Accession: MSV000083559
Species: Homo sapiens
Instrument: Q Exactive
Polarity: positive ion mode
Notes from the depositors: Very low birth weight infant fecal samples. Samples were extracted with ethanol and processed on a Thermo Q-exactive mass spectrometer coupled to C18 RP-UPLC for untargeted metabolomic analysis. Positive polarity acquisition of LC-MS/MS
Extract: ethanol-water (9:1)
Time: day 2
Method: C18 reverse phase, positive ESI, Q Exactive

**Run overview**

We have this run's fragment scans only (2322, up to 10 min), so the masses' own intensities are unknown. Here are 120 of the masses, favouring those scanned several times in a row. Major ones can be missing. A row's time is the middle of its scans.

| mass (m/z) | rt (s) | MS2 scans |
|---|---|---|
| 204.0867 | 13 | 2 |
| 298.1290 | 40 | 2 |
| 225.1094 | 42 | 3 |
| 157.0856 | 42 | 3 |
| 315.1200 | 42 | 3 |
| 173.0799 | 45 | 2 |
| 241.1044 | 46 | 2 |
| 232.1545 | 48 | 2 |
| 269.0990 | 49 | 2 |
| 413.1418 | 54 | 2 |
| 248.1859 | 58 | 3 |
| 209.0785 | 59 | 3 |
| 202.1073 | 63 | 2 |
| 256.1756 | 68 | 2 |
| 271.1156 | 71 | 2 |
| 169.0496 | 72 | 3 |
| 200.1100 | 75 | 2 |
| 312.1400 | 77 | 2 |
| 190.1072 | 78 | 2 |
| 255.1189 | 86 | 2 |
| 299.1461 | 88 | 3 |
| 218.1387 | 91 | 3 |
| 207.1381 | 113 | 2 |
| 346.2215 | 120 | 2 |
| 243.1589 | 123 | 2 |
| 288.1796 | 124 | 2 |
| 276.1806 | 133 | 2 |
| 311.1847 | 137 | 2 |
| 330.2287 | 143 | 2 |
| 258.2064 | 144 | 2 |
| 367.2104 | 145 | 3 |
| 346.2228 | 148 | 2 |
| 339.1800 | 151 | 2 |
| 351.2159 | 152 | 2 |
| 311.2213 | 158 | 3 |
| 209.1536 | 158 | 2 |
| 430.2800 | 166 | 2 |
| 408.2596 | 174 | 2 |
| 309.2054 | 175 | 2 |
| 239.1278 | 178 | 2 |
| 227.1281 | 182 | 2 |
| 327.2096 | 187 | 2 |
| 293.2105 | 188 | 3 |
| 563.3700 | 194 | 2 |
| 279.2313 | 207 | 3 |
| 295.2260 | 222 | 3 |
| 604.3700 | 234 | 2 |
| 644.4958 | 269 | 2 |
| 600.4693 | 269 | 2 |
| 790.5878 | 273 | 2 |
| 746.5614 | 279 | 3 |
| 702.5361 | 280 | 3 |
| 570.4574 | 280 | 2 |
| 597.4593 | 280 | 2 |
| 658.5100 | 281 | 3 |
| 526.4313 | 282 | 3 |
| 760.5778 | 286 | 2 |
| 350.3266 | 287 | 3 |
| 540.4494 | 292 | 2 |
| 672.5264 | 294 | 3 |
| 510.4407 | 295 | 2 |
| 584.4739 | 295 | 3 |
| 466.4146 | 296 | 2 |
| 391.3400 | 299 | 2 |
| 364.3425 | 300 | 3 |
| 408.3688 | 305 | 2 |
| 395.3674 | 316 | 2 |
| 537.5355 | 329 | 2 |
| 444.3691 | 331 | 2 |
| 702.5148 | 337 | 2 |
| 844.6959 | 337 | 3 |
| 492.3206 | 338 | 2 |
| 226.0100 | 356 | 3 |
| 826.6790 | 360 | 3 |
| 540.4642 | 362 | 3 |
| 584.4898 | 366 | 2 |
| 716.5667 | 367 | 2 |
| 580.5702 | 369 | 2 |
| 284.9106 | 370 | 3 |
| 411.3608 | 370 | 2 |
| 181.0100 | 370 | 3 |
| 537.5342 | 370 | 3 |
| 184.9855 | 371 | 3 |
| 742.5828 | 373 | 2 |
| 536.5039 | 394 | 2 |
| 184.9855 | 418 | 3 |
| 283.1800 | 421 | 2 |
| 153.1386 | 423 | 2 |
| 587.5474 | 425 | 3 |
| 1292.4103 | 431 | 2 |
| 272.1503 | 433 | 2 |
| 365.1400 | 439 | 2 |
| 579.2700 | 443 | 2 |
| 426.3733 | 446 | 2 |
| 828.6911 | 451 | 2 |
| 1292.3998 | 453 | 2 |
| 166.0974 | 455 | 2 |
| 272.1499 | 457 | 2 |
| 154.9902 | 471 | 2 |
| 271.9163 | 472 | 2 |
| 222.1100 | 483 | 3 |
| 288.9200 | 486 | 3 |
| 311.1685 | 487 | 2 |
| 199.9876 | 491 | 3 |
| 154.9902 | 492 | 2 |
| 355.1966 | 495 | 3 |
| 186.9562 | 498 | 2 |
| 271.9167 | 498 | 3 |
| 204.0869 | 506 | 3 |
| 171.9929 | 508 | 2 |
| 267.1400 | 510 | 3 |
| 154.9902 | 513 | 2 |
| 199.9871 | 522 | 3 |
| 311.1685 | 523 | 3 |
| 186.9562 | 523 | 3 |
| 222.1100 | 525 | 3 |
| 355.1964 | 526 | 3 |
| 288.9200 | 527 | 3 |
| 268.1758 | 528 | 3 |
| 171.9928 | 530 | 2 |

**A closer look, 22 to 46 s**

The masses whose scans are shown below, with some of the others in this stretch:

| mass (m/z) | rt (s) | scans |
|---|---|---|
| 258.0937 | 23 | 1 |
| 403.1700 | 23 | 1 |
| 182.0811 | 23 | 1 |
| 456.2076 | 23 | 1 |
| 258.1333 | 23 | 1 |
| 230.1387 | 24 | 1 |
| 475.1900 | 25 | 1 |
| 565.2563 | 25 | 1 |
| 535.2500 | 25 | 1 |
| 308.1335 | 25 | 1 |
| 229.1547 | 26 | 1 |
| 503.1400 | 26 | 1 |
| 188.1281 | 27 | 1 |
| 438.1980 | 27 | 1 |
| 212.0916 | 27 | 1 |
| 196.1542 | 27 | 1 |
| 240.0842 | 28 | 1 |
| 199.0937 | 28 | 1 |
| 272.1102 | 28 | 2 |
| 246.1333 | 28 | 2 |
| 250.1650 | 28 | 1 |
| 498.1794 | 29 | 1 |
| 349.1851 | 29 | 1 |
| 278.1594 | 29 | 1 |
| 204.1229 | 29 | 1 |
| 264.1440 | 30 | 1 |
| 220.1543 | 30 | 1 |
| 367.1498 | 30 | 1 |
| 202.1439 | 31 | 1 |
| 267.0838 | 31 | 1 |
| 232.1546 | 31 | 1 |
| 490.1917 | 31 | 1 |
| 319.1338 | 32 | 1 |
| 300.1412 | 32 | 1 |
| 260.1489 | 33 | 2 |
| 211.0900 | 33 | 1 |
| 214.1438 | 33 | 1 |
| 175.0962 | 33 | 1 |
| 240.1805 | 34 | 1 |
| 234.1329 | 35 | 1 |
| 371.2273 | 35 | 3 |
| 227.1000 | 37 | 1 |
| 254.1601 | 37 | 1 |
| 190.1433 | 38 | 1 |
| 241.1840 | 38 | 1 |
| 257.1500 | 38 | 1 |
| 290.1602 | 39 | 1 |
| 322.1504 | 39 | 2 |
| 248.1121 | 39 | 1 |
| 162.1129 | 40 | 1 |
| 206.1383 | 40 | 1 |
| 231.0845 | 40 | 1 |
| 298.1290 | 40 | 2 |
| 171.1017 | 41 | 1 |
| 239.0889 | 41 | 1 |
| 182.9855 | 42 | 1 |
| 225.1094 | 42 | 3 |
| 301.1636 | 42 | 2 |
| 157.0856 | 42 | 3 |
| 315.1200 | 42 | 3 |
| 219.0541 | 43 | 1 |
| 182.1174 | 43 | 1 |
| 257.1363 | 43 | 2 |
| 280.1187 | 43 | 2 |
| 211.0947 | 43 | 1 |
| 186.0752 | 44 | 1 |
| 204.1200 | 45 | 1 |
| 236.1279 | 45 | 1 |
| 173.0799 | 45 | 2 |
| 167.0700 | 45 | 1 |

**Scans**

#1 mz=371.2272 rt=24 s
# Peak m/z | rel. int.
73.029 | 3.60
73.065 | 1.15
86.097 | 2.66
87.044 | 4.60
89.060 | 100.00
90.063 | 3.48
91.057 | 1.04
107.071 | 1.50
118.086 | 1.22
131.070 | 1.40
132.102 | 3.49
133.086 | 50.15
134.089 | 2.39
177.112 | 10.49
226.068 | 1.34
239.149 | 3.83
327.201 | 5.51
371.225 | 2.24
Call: Octaethylene glycol, OCCOCCOCCOCCOCCOCCOCCOCCO; C16H34O9, [M+H]+. No standard was run.
Assigned peaks: 87.044 = C4H7O2+ | 89.060 = C4H9O2+ (*CCOCCO) | 133.086 = C6H13O3+ (*CCOCCOCCO) | 177.112 = C8H17O4+ (*CCOCCOCCOCCO) | 327.201 = C14H31O8+ loss of C2H4O | 371.225 = precursor
Chance of each structure for C16H34O9 [M+H]+: 0.91 Octaethylene glycol, OCCOCCOCCOCCOCCOCCOCCOCCO | 0.09 other

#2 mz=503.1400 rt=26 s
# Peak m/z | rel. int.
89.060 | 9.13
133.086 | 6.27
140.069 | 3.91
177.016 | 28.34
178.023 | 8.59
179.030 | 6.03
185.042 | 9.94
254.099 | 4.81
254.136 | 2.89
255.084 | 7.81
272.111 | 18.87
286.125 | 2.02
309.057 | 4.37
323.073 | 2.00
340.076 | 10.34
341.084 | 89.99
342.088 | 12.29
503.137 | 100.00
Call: Ion C19H28NaO14+, likely [M+Na]+ of C19H28O14; structure open. Likely class: Organooxygen compounds.
Assigned peaks: 89.060 = C4H9O2+ | 133.086 = C6H13O3+ | 177.016 = C7H6NaO4+ | 185.042 = C6H10NaO5+ | 255.084 = C10H16NaO6+ | 309.057 = C12H14NaO8+ | 340.076 = C13H17NaO9+• | 341.084 = C13H18NaO9+ | 503.137 = precursor
Chance of each structure for C19H28O14 [M+Na]+: 0.11 COc1cc(O)cc(OC2OC(CO)C(O)C(O)C2O)c1OC1OC(CO)C(O)C(O)C1O (in silico) | 0.04 COc1c(OC2OC(CO)C(O)C(O)C2O)ccc(OC2OC(CO)C(O)C(O)C2O)c1O (in silico) | 0.04 COc1cc(OC2OC(CO)C(O)C(O)C2O)cc(O)c1OC1OC(CO)C(O)C(O)C1O (in silico) | 0.81 other

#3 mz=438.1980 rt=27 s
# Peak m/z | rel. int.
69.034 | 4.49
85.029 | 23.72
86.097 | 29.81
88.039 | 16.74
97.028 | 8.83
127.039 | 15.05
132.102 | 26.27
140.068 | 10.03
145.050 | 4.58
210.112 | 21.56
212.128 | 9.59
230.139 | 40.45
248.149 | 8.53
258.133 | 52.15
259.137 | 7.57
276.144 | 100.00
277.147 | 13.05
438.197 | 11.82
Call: Composition C18H32NO11+; not identified further.
Assigned peaks: 69.034 = C4H5O+ | 85.029 = C4H5O2+ | 86.097 = C5H12N+ | 88.039 = C3H6NO2+ | 97.028 = C5H5O2+ | 127.039 = C6H7O3+ | 132.102 = C6H14NO2+ | 145.050 = C6H9O4+ | 210.112 = C11H16NO3+ | 212.128 = C11H18NO3+ | 230.139 = C11H20NO4+ | 248.149 = C11H22NO5+ | 258.133 = C12H20NO5+ | 276.144 = C12H22NO6+ | 438.197 = precursor
Chance of each structure for C18H33NO12 [M+H-H2O]+: 0.10 CC(C)CC(NCC1(O)OC(CO)C(OC2OC(CO)C(O)C(O)C2O)C1O)C(=O)O | 0.04 CC(C)CC(NCC1(O)OCC(O)C(OC2OC(CO)C(O)C(O)C2O)C1O)C(=O)O | 0.86 other

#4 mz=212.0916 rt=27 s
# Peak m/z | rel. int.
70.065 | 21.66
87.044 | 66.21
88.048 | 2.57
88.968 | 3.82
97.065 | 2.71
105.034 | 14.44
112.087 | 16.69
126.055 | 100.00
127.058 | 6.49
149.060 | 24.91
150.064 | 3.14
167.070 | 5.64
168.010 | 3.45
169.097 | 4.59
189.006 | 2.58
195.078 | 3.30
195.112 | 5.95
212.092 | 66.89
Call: Composition C10H14NO4+; not identified further. Likely class: Pyridines and derivatives.
Assigned peaks: 70.065 = C4H8N+ | 87.044 = C4H7O2+ | 105.034 = C7H5O+ | 126.055 = C6H8NO2+ loss of C4H6O2 | 149.060 = C9H9O2+ loss of CH5NO2 | 167.070 = C9H11O3+ loss of CH3NO | 212.092 = precursor
Chance of each structure for C10H13NO4 [M+H]+: 0.27 4-(3-hydroxy-2-methyl-4-oxo-1-pyridinyl)butanoic acid, Cc1c(O)c(=O)ccn1CCCC(=O)O | 0.73 other

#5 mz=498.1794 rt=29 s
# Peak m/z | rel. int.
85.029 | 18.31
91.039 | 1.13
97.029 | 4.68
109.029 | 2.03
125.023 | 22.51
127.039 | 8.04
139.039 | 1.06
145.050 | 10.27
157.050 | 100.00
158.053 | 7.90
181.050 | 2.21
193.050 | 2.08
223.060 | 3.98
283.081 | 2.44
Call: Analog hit: Orcinol gentiobioside | Cc1cc(O)cc(OC2OC(COC3OC(CO)C(O)C(O)C3O)C(O)C(O)C2O)c1 | [M+NH4]+ | delta +31.9898 | +O2. Likely C19H28O14, observed as [M+NH4]+. The scaffold is a hypothesis.
Assigned peaks: 85.029 = C4H5O2+ | 97.029 = C5H5O2+ | 109.029 = C6H5O2+ | 127.039 = C6H7O3+ | 139.039 = C7H7O3+ | 145.050 = C6H9O4+ | 157.050 = C7H9O4+ | 181.050 = C9H9O4+ | 223.060 = C11H11O5+

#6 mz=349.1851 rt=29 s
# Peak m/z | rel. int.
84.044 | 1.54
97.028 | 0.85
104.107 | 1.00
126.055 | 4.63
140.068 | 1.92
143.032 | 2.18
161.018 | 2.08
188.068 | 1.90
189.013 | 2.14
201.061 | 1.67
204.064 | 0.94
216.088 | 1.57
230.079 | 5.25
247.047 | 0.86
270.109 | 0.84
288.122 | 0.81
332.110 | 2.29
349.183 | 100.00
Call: Composition C14H30NaO8+; not identified further. This ion alone may not settle the call.

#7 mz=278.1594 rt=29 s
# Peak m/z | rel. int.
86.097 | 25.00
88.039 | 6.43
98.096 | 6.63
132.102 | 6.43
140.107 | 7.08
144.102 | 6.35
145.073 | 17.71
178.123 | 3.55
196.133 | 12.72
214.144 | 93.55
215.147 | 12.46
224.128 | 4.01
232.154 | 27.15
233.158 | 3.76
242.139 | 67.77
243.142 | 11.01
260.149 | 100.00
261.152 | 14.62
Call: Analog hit: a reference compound | CC(C)CC(NC(C=O)C(O)C(O)C(O)CO)C(=O)O | [M+H]+ | delta -15.9949 | -O. Ion C12H24NO6+, neutral C12H23NO6. The link is tentative.
Assigned peaks: 86.097 = C5H12N+ | 132.102 = C6H14NO2+ | 140.107 = C8H14NO+ | 178.123 = C11H16NO+ | 196.133 = C11H18NO2+ | 214.144 = C11H20NO3+ loss of CH2O2 + H2O | 224.128 = C12H18NO3+ loss of 3 H2O | 232.154 = C11H22NO4+ loss of CH2O2 | 242.139 = C12H20NO4+ loss of 2 H2O | 260.149 = C12H22NO5+ loss of H2O

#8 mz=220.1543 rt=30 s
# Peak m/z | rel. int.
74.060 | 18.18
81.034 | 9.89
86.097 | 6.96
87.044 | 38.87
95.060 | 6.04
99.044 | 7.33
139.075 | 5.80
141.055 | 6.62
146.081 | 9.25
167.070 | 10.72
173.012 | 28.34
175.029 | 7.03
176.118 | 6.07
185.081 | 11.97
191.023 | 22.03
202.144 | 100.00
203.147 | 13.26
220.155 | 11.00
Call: Ion C10H22NO4+, likely [M+H]+ of C10H21NO4; structure open.
Assigned peaks: 74.060 = C3H8NO+ | 81.034 = C5H5O+ | 86.097 = C5H12N+ | 87.044 = C4H7O2+ | 99.044 = C5H7O2+ | 139.075 = C8H11O2+ | 146.081 = C6H12NO3+ loss of C4H10O | 202.144 = C10H20NO3+ loss of H2O | 220.155 = precursor

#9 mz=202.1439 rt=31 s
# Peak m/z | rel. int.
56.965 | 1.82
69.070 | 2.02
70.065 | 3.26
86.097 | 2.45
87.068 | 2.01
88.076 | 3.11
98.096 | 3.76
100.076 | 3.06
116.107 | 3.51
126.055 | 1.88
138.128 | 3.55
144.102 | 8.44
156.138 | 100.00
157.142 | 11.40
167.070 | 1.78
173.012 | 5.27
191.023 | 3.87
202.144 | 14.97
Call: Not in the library, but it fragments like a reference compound (CCC(C)C(NCC(O)C(O)CO)C(=O)O) offset by -34.0055 = -H2O2. So [M+H]+ of C10H19NO3. The link is tentative.
Assigned peaks: 70.065 = C4H8N+ | 86.097 = C5H12N+ | 98.096 = C6H12N+ | 116.107 = C6H14NO+ loss of C4H6O2 | 138.128 = C9H16N+ loss of CH2O2 + H2O | 144.102 = C7H14NO2+ loss of C3H6O | 156.138 = C9H18NO+ loss of CH2O2 | 202.144 = precursor

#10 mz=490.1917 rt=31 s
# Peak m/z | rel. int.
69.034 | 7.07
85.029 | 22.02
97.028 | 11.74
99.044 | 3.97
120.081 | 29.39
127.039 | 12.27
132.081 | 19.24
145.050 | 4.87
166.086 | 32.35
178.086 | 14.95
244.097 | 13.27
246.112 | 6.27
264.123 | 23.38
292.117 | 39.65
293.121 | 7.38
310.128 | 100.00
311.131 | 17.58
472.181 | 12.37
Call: Ion C21H32NO12+, likely [M+H]+ of C21H31NO12; structure open.
Assigned peaks: 69.034 = C4H5O+ | 85.029 = C4H5O2+ | 97.028 = C5H5O2+ | 120.081 = C8H10N+ | 127.039 = C6H7O3+ | 132.081 = C9H10N+ | 145.050 = C6H9O4+ | 166.086 = C9H12NO2+ | 178.086 = C10H12NO2+ | 244.097 = C14H14NO3+ | 246.112 = C14H16NO3+ | 264.123 = C14H18NO4+ | 292.117 = C15H18NO5+ | 310.128 = C15H20NO6+ | 472.181 = C21H30NO11+ loss of H2O
Chance of each structure for C21H31NO12 [M+H]+: 0.24 O=C(O)C(Cc1ccccc1)NCC1(O)OCC(O)C(OC2OC(CO)C(O)C(O)C2O)C1O | 0.06 O=C(O)C(Cc1ccccc1)NCC1(O)OC(CO)C(OC2OC(CO)C(O)C(O)C2O)C1O (in silico) | 0.70 other

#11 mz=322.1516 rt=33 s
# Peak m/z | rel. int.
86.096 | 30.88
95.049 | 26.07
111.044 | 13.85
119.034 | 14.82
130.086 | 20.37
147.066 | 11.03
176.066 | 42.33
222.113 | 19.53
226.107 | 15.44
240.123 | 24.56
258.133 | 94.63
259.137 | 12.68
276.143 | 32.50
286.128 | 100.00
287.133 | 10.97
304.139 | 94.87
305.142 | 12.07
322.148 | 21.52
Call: Ion C13H24NO8+, likely [M+H]+ of C13H23NO8; structure open.
Assigned peaks: 86.096 = C5H12N+ | 95.049 = C6H7O+ | 111.044 = C6H7O2+ | 119.034 = C4H7O4+ | 130.086 = C6H12NO2+ | 147.066 = C6H11O4+ | 222.113 = C12H16NO3+ | 226.107 = C11H16NO4+ | 240.123 = C12H18NO4+ | 258.133 = C12H20NO5+ loss of CH2O2 + H2O | 276.143 = C12H22NO6+ loss of CH2O2 | 286.128 = C13H20NO6+ loss of 2 H2O | 304.139 = C13H22NO7+ loss of H2O | 322.148 = precursor

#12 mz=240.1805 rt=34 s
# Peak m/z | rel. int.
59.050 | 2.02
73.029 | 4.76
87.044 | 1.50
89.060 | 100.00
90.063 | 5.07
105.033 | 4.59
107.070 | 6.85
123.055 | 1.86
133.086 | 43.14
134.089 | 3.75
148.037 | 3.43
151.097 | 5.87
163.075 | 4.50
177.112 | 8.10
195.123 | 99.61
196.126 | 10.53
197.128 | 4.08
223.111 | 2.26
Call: Ion C10H26NO5+, likely [M+NH4]+ of C10H22O5; structure open.
Assigned peaks: 73.029 = C3H5O2+ | 89.060 = C4H9O2+ | 107.070 = C4H11O3+ | 151.097 = C6H15O4+ loss of C4H11NO | 177.112 = C8H17O4+ | 195.123 = C8H19O5+ loss of C2H7N
Chance of each structure for C10H22O5 [M+NH4]+: 0.56 3,6,9,12-Tetraoxatetradecan-1-ol, CCOCCOCCOCCOCCO | 0.44 other

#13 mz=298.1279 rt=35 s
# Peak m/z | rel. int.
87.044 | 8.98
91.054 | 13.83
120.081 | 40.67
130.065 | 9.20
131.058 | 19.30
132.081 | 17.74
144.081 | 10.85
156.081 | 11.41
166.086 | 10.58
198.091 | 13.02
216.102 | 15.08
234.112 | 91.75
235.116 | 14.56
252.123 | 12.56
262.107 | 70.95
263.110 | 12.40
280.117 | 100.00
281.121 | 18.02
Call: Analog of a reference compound (O=CC(NC(Cc1ccccc1)C(=O)O)C(O)C(O)C(O)CO); mass difference -30.0106, -CH2O. So [M+H]+ of C14H19NO6. The link is tentative.
Assigned peaks: 87.044 = C4H7O2+ | 91.054 = C7H7+ | 120.081 = C8H10N+ | 130.065 = C9H8N+ | 132.081 = C9H10N+ | 144.081 = C10H10N+ | 156.081 = C11H10N+ | 166.086 = C9H12NO2+ | 198.091 = C13H12NO+ | 216.102 = C13H14NO2+ | 234.112 = C13H16NO3+ loss of CH2O2 + H2O | 252.123 = C13H18NO4+ loss of CH2O2 | 262.107 = C14H16NO4+ loss of 2 H2O | 280.117 = C14H18NO5+ loss of H2O

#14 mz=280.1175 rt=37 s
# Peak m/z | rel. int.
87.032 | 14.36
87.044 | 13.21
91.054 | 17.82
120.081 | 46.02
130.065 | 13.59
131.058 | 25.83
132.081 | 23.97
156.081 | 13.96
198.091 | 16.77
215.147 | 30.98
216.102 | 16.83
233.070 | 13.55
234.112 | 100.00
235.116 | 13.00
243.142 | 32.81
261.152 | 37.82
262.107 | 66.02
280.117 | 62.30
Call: Appears at about the same time as scan 13, and the two masses fit one molecule, C14H19NO6, as [M+H]+ there and [M+H-H2O]+ here. That would make the ion C14H18NO5+.
Assigned peaks: 87.044 = C4H7O2+ | 91.054 = C7H7+ | 120.081 = C8H10N+ | 130.065 = C9H8N+ | 132.081 = C9H10N+ | 156.081 = C11H10N+ | 198.091 = C13H12NO+ | 216.102 = C13H14NO2+ loss of CH2O2 + H2O | 233.070 = C12H11NO4+• | 234.112 = C13H16NO3+ loss of CH2O2 | 262.107 = C14H16NO4+ loss of H2O | 280.117 = precursor

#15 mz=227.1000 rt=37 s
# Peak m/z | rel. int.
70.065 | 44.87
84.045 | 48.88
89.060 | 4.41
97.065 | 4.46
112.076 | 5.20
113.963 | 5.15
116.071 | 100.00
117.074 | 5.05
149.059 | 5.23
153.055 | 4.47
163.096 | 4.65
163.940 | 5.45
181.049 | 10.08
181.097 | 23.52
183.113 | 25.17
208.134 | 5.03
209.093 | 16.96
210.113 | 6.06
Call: By mass alone: 116.071 C5H10NO2+, 84.045 C4H6NO+, 70.065 C4H8N+.

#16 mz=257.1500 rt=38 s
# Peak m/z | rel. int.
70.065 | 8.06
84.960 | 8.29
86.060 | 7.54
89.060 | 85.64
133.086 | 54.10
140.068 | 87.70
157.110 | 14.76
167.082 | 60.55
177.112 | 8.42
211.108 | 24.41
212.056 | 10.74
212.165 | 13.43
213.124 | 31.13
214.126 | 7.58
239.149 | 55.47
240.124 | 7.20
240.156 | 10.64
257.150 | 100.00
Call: Ion formula probably C15H22NaO2+. This ion alone may not settle the call.

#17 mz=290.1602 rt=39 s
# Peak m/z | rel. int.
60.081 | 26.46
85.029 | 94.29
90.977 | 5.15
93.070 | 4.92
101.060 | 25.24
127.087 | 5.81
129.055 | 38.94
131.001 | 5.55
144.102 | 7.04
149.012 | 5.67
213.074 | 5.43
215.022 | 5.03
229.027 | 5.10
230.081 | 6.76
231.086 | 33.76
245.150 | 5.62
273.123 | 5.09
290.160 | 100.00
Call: Fragments are those of a acylcarnitine. Mass fits CAR 6:1;O2, C13H23NO6, as [M+H]+.
Assigned peaks: 60.081 = C3H10N+ | 85.029 = C4H5O2+ | 93.070 = C7H9+ | 101.060 = C5H9O2+ | 129.055 = C6H9O3+ | 144.102 = C7H14NO2+ | 231.086 = C10H15O6+ loss of C3H9N | 290.160 = precursor

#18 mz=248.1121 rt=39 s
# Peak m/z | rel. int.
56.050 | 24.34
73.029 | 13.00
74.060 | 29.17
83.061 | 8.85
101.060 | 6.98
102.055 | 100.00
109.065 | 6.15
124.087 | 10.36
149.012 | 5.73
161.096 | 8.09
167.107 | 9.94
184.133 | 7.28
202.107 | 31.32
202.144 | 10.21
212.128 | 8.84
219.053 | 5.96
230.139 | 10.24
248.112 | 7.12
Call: Ion formula probably C10H18NO6+.
Assigned peaks: 56.050 = C3H6N+ | 73.029 = C3H5O2+ | 74.060 = C3H8NO+ | 101.060 = C5H9O2+ | 102.055 = C4H8NO2+ | 109.065 = C7H9O+ | 202.107 = C9H16NO4+ loss of CH2O2 | 248.112 = precursor

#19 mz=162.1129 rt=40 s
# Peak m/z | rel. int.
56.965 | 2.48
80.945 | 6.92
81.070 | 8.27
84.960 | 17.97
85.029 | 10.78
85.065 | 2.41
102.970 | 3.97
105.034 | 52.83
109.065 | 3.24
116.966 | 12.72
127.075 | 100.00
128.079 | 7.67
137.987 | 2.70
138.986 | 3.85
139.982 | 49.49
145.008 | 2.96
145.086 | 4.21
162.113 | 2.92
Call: Ion C7H16NO3+, likely [M+NH4]+ of C7H12O3; structure open. Much of the strong signal is not assigned to this ion.

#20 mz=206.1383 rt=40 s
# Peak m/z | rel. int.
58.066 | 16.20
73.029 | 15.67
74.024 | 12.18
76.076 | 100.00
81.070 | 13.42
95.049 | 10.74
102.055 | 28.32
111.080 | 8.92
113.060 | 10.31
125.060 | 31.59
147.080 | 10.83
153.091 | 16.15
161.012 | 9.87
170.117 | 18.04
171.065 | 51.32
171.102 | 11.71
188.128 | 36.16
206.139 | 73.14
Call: [M+H]+ of C9H19NO4; probably Dexpanthenol, CC(C)(CO)C(O)C(=O)NCCCO or a near isomer.
Assigned peaks: 58.066 = C3H8N+ | 73.029 = C3H5O2+ | 74.024 = C2H4NO2+ | 76.076 = C3H10NO+ | 81.070 = C6H9+ | 95.049 = C6H7O+ | 102.055 = C4H8NO2+ | 111.080 = C7H11O+ | 113.060 = C6H9O2+ | 125.060 = C7H9O2+ | 153.091 = C9H13O2+ loss of 2 H2O + NH3 | 170.117 = C9H16NO2+ loss of 2 H2O | 171.102 = C9H15O3+ loss of H2O + NH3 | 188.128 = C9H18NO3+ loss of H2O | 206.139 = precursor
Chance of each structure for C9H19NO4 [M+H]+: 0.35 Dexpanthenol, CC(C)(CO)C(O)C(=O)NCCCO | 0.03 CC(C)(CO)C(O)C(=O)OCCCN (in silico) | 0.62 other

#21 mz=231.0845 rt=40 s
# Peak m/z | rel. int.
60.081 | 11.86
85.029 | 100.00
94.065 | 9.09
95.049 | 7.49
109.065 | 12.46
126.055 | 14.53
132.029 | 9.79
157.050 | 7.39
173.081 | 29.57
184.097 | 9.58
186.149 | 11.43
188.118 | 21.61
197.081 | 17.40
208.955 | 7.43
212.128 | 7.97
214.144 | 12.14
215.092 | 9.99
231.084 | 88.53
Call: Ion C8H16NaO6+, likely [M+Na]+ of C8H16O6; structure open. A better scan would help confirm this.
Assigned peaks: 85.029 = C4H5O2+ | 95.049 = C6H7O+ | 109.065 = C7H9O+ | 157.050 = C7H9O4+ | 173.081 = C8H13O4+ | 231.084 = precursor

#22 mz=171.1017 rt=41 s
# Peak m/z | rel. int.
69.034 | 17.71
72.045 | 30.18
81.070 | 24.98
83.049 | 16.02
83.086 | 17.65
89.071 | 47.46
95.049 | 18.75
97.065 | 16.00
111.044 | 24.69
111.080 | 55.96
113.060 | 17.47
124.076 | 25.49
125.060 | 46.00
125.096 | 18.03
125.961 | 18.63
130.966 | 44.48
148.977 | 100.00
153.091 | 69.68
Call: Ion C9H15O3+, likely [M+H]+ of C9H14O3; structure open.
Assigned peaks: 69.034 = C4H5O+ | 81.070 = C6H9+ loss of C3H6O3 | 83.049 = C5H7O+ loss of C4H8O2 | 83.086 = C6H11+ loss of C3H4O3 | 95.049 = C6H7O+ loss of C3H8O2 | 97.065 = C6H9O+ loss of C3H6O2 | 111.044 = C6H7O2+ loss of C3H8O | 111.080 = C7H11O+ loss of C2H4O2 | 113.060 = C6H9O2+ loss of C3H6O | 125.060 = C7H9O2+ loss of C2H6O | 125.096 = C8H13O+ loss of CH2O2 | 153.091 = C9H13O2+ loss of H2O

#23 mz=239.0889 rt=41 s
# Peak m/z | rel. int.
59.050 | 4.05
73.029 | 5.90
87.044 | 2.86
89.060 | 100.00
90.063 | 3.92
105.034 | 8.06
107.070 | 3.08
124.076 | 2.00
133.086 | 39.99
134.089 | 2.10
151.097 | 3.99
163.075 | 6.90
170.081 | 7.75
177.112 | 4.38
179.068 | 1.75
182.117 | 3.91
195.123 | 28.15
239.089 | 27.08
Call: Ion formula probably C10H16NaO5+. A better scan would help confirm this.
Assigned peaks: 59.050 = C3H7O+ | 73.029 = C3H5O2+ | 89.060 = C4H9O2+ | 105.034 = C7H5O+ | 133.086 = C6H13O3+ | 163.075 = C10H11O2+ | 239.089 = precursor

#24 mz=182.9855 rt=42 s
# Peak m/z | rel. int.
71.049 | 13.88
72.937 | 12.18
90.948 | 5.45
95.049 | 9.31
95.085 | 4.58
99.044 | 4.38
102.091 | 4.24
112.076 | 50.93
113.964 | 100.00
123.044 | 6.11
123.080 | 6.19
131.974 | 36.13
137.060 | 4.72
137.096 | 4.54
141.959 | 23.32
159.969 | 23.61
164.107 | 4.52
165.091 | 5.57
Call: Reads as iron adduct ion (FeC5H7N2O2+). A better scan would help confirm this.

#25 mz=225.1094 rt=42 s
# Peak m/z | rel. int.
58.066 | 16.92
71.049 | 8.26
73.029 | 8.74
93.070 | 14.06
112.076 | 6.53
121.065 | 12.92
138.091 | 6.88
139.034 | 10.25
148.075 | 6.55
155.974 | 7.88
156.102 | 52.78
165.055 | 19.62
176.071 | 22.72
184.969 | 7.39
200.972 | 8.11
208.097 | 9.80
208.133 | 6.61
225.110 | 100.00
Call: Ion formula probably C10H18NaO4+. A better scan would help confirm this.

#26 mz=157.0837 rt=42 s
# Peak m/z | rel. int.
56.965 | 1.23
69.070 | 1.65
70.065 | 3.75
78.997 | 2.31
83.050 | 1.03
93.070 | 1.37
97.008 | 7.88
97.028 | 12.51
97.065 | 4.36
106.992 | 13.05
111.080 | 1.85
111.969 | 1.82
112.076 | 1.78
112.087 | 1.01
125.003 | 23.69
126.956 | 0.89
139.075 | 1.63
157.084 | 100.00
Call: Not annotated.

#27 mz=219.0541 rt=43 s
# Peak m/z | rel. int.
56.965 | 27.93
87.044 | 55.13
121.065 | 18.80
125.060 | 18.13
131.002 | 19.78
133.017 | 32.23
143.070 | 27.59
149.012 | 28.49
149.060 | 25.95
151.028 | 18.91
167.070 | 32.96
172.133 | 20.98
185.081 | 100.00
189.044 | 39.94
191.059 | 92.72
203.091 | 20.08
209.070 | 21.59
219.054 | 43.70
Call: Reads as calcium adduct ion (CaC7H15O5+). A better scan would help confirm this.

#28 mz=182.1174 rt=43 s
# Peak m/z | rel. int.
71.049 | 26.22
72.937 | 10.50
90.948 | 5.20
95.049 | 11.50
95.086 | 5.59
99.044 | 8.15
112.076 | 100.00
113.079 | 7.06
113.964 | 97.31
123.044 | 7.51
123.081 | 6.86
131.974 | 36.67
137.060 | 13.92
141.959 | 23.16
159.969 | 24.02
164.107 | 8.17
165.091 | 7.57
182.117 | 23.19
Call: Ion C10H16NO2+, likely [M+H]+ of C10H15NO2; structure open. Much of the strong signal is not assigned to this ion.

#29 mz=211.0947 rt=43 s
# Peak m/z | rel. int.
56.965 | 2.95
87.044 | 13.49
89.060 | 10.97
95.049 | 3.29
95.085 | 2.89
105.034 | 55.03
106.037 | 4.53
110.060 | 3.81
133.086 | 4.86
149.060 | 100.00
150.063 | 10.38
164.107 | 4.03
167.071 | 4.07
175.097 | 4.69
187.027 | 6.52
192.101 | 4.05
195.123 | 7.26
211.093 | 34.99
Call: [M+H]+ of C11H14O4; best candidate, uncertain: 2-(2-Hydroxyethoxy)ethyl benzoate, O=C(OCCOCCO)c1ccccc1. A better scan would help confirm this.
Assigned peaks: 87.044 = C4H7O2+ | 89.060 = C4H9O2+ | 105.034 = C7H5O+ | 149.060 = C9H9O2+ loss of C2H6O2 | 167.071 = C9H11O3+ loss of C2H4O
Chance of each structure for C11H14O4 [M+H]+: 0.60 2-(2-Hydroxyethoxy)ethyl benzoate, O=C(OCCOCCO)c1ccccc1 | 0.40 other

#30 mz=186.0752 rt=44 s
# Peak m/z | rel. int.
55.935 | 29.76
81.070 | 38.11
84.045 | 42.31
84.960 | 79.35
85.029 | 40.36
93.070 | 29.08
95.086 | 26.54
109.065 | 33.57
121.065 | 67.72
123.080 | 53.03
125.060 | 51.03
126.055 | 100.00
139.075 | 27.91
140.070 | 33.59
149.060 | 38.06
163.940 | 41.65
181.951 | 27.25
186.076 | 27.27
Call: Ion formula probably C8H12NO4+.
Assigned peaks: 81.070 = C6H9+ | 84.045 = C4H6NO+ | 85.029 = C4H5O2+ | 93.070 = C7H9+ loss of CH3NO4 | 95.086 = C7H11+ loss of CHNO4 | 109.065 = C7H9O+ loss of CH3NO3 | 125.060 = C7H9O2+ loss of CH3NO2 | 126.055 = C6H8NO2+ loss of C2H4O2 | 140.070 = C7H10NO2+ loss of CH2O2 | 186.076 = precursor

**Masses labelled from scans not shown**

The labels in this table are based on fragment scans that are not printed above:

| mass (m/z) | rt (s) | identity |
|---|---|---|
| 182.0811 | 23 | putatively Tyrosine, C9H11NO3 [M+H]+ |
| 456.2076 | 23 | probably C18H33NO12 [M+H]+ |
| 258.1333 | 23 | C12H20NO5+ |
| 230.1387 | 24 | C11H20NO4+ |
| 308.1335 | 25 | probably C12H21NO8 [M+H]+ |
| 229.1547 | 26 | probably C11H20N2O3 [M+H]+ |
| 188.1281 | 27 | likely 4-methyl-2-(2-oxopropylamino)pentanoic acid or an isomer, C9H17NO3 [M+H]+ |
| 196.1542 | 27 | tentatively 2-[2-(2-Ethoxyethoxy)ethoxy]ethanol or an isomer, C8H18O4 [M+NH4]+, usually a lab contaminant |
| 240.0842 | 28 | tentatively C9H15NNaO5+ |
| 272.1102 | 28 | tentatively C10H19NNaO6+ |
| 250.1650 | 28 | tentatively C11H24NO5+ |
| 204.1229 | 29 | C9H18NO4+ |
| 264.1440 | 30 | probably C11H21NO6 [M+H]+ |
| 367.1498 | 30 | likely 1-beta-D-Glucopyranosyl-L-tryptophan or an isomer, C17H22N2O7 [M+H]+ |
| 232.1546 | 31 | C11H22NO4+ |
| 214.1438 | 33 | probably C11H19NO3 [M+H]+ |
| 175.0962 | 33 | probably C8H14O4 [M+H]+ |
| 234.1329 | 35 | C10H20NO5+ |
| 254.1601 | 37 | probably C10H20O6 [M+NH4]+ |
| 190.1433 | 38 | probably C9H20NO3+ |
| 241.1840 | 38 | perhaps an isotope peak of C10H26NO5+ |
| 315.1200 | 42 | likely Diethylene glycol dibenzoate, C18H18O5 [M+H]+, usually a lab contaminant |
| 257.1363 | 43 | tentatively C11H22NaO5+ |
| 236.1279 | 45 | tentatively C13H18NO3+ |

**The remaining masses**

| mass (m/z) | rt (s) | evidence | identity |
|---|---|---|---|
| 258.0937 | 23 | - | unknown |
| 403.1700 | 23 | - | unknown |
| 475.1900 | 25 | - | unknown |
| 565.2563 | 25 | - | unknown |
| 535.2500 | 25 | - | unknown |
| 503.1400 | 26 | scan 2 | probably C19H28O14 [M+Na]+ |
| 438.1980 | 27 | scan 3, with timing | probably [M+H-H2O]+ of the molecule that gives 456.2076 (C18H33NO12) |
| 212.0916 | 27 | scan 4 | C10H14NO4+ |
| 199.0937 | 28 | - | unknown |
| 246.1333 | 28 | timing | probably [M+H-H2O]+ of the molecule that gives 264.1440 (C11H21NO6) |
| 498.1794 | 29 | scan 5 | probably C19H28O14 [M+NH4]+ |
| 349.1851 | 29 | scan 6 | probably C14H30NaO8+ |
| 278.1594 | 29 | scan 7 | probably C12H23NO6 [M+H]+ |
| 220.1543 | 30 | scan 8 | probably C10H21NO4 [M+H]+ |
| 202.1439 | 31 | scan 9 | probably C10H19NO3 [M+H]+ |
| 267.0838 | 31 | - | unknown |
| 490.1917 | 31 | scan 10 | probably C21H31NO12 [M+H]+ |
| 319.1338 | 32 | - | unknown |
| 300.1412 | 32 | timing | probably [M+Na]+ of the molecule that gives 278.1594 (C12H23NO6) |
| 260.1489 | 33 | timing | probably [M+H-H2O]+ of the molecule that gives 278.1594 (C12H23NO6) |
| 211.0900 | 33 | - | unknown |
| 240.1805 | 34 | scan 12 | probably C10H22O5 [M+NH4]+ |
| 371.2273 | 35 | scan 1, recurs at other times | Octaethylene glycol, C16H34O9 [M+H]+, usually a lab contaminant (perhaps background, or a peak's tail) |
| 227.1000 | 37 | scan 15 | unknown |
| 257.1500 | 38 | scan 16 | tentatively C15H22NaO2+ |
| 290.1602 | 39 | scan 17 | CAR 6:1;O2, C13H23NO6 [M+H]+ |
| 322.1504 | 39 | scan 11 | probably C13H23NO8 [M+H]+ |
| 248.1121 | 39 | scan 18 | tentatively C10H18NO6+ |
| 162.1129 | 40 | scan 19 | probably C7H12O3 [M+NH4]+ (the spectrum may be mixed) |
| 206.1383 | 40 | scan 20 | likely Dexpanthenol or an isomer, C9H19NO4 [M+H]+ |
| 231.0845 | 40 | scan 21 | probably C8H16O6 [M+Na]+ |
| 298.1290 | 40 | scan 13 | probably C14H19NO6 [M+H]+ |
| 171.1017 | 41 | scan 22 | probably C9H14O3 [M+H]+ |
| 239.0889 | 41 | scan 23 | tentatively C10H16NaO5+ |
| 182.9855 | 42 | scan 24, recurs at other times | probably an iron adduct ion (perhaps background, or a peak's tail) |
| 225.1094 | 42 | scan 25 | tentatively C10H18NaO4+ |
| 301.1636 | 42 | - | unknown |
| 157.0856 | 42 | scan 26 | unknown |
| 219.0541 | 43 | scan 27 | probably a calcium adduct ion |
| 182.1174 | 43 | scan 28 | probably C10H15NO2 [M+H]+ (the spectrum may be mixed) |
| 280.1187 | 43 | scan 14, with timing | probably [M+H-H2O]+ of the molecule that gives 298.1290 (C14H19NO6) |
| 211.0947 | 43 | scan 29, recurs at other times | tentatively 2-(2-Hydroxyethoxy)ethyl benzoate, C11H14O4 [M+H]+, usually a lab contaminant (perhaps background, or a peak's tail) |
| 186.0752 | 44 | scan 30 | tentatively C8H12NO4+ |
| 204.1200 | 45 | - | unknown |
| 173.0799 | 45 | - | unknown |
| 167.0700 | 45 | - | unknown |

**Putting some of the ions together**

- At 23 s, 2 masses probably come from one molecule, C18H33NO12: 456.2076 [M+H]+ and 438.1980 [M+H-H2O]+.
- At 29 s, 3 masses probably come from one molecule, C12H23NO6: 278.1594 [M+H]+, 300.1412 [M+Na]+ and 260.1489 [M+H-H2O]+.
- At 30 s, 2 masses probably come from one molecule, C11H21NO6: 264.1440 [M+H]+ and 246.1333 [M+H-H2O]+.
- At 40 s, 2 masses probably come from one molecule, C14H19NO6: 298.1290 [M+H]+ and 280.1187 [M+H-H2O]+.